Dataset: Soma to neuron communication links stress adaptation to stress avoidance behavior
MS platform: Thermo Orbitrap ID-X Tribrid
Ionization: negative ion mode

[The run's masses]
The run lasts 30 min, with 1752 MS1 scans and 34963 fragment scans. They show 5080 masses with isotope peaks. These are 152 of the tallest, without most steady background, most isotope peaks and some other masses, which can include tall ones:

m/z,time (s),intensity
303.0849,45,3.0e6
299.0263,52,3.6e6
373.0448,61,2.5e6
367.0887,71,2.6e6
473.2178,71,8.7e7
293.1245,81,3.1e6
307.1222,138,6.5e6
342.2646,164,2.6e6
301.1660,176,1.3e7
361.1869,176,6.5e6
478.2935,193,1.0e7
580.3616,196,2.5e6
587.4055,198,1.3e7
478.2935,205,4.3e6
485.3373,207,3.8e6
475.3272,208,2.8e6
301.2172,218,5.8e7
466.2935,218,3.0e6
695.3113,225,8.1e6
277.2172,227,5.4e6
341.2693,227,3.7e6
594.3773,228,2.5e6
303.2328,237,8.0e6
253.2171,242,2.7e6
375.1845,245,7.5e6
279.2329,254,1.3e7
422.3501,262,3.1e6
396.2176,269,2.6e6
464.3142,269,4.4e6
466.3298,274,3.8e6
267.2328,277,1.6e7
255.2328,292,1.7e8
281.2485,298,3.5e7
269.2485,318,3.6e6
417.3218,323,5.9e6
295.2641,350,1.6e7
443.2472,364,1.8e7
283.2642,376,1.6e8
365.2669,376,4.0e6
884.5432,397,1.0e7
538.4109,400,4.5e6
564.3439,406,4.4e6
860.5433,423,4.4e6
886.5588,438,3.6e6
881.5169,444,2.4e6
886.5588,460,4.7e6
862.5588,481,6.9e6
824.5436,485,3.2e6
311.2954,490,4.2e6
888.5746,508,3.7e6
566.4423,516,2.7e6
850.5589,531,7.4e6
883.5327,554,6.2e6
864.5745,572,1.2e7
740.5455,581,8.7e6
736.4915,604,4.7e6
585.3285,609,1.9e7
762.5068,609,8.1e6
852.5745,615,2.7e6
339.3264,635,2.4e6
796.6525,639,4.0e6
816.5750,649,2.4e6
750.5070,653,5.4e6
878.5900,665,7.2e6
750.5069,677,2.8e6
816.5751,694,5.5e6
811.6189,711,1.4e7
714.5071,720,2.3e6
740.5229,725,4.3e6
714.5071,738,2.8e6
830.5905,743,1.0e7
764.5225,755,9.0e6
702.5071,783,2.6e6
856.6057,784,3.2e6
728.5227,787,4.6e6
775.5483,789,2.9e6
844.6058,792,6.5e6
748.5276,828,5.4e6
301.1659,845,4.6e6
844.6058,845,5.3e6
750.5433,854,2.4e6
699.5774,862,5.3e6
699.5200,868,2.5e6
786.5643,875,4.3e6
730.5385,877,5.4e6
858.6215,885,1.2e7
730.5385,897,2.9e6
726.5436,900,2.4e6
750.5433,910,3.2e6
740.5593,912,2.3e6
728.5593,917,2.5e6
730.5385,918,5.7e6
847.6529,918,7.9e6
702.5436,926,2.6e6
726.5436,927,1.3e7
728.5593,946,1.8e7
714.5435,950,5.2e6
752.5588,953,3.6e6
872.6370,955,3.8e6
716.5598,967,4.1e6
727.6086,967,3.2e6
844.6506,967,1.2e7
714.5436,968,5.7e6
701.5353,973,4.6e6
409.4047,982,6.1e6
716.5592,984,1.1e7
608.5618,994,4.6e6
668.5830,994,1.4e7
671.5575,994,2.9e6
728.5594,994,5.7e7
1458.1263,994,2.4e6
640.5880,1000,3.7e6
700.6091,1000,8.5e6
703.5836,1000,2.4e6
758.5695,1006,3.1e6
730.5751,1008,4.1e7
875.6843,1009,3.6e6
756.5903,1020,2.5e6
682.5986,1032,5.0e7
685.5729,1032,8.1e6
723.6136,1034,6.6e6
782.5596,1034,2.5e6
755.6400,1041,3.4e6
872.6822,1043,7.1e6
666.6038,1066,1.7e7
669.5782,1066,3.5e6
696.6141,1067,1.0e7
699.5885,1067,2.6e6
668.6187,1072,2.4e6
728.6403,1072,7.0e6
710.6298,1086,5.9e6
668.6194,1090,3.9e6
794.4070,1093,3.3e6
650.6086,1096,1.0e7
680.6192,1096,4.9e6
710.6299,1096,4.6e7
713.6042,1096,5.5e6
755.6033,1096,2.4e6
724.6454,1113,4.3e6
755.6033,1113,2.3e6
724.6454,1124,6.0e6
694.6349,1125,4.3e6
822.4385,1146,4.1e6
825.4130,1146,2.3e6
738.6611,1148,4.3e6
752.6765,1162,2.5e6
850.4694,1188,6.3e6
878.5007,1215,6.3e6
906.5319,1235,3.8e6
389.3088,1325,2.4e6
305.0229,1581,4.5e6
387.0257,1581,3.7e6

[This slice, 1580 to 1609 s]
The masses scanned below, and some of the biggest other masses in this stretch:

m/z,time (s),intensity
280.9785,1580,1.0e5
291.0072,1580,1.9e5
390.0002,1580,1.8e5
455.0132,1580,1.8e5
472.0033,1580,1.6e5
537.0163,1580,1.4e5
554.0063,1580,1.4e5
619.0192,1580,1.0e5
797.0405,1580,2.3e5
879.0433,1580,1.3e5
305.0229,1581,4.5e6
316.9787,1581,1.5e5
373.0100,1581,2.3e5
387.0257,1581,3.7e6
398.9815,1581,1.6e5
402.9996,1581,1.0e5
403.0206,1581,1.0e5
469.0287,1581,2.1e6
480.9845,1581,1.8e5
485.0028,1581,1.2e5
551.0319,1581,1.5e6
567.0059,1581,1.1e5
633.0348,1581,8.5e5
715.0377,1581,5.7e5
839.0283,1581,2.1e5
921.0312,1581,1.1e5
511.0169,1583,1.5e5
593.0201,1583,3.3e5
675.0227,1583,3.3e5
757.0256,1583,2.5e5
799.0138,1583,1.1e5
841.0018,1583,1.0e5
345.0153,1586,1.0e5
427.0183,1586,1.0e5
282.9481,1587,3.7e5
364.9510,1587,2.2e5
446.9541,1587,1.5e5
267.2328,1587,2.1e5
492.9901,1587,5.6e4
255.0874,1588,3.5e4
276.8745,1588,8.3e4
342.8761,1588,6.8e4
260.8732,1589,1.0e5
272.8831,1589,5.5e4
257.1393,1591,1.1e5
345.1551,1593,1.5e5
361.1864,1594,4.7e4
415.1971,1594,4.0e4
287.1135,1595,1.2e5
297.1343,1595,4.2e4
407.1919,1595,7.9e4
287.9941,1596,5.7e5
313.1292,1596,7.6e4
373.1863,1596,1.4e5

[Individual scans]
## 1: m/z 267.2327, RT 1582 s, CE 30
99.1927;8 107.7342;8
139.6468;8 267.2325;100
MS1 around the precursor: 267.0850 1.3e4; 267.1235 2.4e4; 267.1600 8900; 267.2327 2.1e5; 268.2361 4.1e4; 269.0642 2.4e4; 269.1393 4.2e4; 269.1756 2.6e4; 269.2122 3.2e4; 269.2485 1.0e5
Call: Best ion formula, uncertain: C17H31O2-. A better scan would help confirm this.

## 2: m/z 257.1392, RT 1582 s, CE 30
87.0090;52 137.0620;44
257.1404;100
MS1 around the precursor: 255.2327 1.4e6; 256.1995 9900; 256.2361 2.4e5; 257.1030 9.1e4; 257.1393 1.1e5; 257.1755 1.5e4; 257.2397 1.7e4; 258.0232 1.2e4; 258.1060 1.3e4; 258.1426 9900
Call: Best ion formula, uncertain: C13H21O5-. A better scan would help confirm this. The spectrum may be mixed.
Peak formulas, by exact mass:
257.1404: C13H21O5- precursor
87.0090: C3H3O3-

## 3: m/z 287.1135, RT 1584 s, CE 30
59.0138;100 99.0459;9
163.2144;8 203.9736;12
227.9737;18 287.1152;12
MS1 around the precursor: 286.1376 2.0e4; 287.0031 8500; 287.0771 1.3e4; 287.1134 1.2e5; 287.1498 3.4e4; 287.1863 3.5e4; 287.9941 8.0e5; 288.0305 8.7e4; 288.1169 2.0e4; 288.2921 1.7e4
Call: Best ion formula, uncertain: C13H19O7-.
Peak formulas, by exact mass:
287.1152: C13H19O7- precursor
99.0459: C5H7O2-
59.0138: C2H3O2-

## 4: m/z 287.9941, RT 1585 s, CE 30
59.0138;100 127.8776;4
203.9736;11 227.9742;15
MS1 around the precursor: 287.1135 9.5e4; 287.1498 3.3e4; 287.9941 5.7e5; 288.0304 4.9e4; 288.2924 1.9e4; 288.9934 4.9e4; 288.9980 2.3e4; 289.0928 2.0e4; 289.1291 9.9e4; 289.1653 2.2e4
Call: Best ion formula, uncertain: C11H5F3NO3S-. May be an in-source fragment.
Peak formulas, by exact mass:
203.9736: C7HF3NOS- (loss of C4H4O2)
59.0138: C2H3O2-

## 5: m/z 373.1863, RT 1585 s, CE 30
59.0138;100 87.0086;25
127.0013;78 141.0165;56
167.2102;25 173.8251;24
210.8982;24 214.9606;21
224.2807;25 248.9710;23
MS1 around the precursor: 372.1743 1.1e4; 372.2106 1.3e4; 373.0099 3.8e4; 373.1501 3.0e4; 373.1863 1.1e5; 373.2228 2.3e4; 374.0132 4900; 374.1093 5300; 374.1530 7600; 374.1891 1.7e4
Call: Composition C18H29O8-; not identified further. A better scan would help confirm this. Much of the strong signal is not assigned to this ion.

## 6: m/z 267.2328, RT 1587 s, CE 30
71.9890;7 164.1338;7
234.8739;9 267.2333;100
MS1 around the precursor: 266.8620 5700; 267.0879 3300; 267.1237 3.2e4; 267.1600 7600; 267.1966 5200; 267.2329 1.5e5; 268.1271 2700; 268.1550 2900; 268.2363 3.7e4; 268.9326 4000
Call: Best ion formula, uncertain: C17H31O2-. A better scan would help confirm this.

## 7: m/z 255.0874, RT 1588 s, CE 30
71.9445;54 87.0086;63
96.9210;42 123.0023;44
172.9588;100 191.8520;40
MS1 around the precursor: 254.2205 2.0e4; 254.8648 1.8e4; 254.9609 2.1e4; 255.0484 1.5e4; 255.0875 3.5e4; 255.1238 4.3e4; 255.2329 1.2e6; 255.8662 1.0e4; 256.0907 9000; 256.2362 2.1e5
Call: Best ion formula, uncertain: C12H15O6-. A better scan would help confirm this. The spectrum may be mixed.

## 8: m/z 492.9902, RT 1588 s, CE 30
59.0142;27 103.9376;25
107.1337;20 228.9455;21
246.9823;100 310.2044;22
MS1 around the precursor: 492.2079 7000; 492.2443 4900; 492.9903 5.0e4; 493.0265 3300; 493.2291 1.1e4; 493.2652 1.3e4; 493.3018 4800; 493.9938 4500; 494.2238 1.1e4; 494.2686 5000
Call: Likely inorganic or metal-containing ion. A better scan would help confirm this.

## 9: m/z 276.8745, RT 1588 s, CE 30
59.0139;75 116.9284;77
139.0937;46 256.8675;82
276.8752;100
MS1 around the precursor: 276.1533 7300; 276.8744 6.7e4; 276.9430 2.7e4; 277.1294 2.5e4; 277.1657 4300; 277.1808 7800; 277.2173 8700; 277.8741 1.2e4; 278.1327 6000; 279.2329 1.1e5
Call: Likely inorganic or metal-containing ion. The spectrum may be mixed.

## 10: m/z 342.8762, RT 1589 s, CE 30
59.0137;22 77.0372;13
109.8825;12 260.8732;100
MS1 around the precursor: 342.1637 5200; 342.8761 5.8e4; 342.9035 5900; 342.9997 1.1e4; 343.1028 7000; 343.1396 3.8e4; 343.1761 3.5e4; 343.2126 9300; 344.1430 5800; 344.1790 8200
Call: Likely inorganic or metal-containing ion. The spectrum may be mixed.

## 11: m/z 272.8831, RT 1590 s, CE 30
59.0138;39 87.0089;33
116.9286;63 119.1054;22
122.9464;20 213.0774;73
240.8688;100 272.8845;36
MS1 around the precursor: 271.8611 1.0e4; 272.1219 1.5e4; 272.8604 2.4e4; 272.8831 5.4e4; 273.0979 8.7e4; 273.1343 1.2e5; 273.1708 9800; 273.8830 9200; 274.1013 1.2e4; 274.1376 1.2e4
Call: No annotation. The spectrum may be mixed.

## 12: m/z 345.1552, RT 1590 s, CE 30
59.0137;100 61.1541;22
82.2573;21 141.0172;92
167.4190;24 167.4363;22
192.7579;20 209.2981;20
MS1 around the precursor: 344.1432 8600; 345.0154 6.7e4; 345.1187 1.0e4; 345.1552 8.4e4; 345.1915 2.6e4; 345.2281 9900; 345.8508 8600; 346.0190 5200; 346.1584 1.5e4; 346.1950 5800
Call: Composition C16H25O8-; not identified further. A better scan would help confirm this. Much of the strong signal is not assigned to this ion. The spectrum may be mixed.

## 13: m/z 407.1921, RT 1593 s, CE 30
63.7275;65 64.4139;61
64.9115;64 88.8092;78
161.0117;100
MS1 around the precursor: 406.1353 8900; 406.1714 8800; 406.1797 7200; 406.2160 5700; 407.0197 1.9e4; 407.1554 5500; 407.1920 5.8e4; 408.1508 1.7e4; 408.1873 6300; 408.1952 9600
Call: Best ion formula, uncertain: C18H31O10-. A better scan would help confirm this. Much of the strong signal is not assigned to this ion.

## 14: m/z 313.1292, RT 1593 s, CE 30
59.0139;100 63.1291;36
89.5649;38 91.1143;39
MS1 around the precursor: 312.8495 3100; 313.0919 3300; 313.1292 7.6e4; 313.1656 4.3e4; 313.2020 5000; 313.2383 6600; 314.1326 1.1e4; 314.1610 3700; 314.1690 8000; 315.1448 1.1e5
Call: Best ion formula, uncertain: C15H21O7-. A better scan would help confirm this. Much of the strong signal is not assigned to this ion.

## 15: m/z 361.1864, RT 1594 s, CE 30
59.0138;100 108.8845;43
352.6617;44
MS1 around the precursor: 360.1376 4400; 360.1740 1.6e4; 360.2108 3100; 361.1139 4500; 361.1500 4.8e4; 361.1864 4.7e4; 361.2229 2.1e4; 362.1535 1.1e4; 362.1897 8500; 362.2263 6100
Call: Composition C17H29O8-; not identified further. The spectrum may be mixed.
Peak formulas, by exact mass:
59.0138: C2H3O2-

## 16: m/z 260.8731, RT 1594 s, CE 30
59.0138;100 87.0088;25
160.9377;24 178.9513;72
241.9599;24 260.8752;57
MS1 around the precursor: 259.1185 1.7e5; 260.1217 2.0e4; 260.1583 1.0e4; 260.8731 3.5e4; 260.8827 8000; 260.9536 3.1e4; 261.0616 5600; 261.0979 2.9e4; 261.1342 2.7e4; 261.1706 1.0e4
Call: Unassigned. The spectrum may be mixed.

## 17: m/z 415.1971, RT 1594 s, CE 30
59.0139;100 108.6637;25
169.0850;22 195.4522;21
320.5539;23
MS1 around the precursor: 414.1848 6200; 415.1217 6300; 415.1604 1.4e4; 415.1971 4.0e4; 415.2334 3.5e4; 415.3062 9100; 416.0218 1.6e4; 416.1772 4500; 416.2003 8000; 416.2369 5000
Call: Composition C20H31O9-; not identified further. A better scan would help confirm this. The spectrum may be mixed.
Peak formulas, by exact mass:
59.0139: C2H3O2-

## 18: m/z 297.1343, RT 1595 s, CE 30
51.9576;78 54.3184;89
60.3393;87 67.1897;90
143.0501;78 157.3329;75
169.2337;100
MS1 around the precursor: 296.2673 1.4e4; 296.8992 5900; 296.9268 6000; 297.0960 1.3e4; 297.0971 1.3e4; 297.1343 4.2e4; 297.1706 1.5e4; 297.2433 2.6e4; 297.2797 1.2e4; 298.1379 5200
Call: Best ion formula, uncertain: C15H21O6-. A better scan would help confirm this. Much of the strong signal is not assigned to this ion. The spectrum may be mixed.

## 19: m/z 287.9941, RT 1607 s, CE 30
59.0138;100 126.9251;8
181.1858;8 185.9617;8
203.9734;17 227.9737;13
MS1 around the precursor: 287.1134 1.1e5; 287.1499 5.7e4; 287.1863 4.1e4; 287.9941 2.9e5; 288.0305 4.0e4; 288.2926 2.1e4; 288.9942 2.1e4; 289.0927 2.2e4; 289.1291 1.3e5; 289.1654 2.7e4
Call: Neutral losses: C2H4O2 to 227.9737. Ranked ion formulas (unconfirmed): C8H8N3O5P2- 0.44; C6H11NO8PS- 0.14.

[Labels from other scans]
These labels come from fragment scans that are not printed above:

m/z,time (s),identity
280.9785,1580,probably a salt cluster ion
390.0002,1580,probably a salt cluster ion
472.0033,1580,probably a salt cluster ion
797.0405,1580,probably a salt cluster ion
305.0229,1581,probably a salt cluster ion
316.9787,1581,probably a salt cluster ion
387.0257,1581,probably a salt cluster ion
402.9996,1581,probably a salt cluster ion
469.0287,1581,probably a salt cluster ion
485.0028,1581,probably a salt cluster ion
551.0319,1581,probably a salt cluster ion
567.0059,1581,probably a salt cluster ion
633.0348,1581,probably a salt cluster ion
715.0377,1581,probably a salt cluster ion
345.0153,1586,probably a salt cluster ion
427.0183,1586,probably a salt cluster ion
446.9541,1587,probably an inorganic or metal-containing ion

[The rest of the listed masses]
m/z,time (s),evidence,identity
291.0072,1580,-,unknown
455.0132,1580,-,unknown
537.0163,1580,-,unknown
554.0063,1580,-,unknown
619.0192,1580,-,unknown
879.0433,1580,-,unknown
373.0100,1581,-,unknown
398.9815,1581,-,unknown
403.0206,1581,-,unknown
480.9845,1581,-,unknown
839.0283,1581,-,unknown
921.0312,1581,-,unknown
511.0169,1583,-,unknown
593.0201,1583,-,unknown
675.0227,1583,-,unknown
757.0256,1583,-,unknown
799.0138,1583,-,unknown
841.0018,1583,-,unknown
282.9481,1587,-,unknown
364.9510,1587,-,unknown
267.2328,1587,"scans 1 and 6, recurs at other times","tentatively C17H31O2- (perhaps background, or a peak's tail)"
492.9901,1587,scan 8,probably an inorganic or metal-containing ion
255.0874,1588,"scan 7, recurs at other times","tentatively C12H15O6- (the spectrum may be mixed) (perhaps background, or a peak's tail)"
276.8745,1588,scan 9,probably an inorganic or metal-containing ion
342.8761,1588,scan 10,probably an inorganic or metal-containing ion
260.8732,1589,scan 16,unknown
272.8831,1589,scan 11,unknown
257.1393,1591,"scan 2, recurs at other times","tentatively C13H21O5- (the spectrum may be mixed) (perhaps background, or a peak's tail)"
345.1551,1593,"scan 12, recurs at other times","probably C16H25O8- (the spectrum may be mixed) (perhaps background, or a peak's tail)"
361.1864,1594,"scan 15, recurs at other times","C17H29O8- (the spectrum may be mixed) (perhaps background, or a peak's tail)"
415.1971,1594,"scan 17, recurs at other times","probably C20H31O9- (the spectrum may be mixed) (perhaps background, or a peak's tail)"
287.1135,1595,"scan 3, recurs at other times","tentatively C13H19O7- (perhaps background, or a peak's tail)"
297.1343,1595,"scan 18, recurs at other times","tentatively C15H21O6- (the spectrum may be mixed) (perhaps background, or a peak's tail)"
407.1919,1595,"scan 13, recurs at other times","tentatively C18H31O10- (the spectrum may be mixed) (perhaps background, or a peak's tail)"
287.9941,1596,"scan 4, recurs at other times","tentatively C11H5F3NO3S- (perhaps background, or a peak's tail)"
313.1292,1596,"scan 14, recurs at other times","tentatively C15H21O7- (the spectrum may be mixed) (perhaps background, or a peak's tail)"
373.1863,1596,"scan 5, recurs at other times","probably C18H29O8- (the spectrum may be mixed) (perhaps background, or a peak's tail)"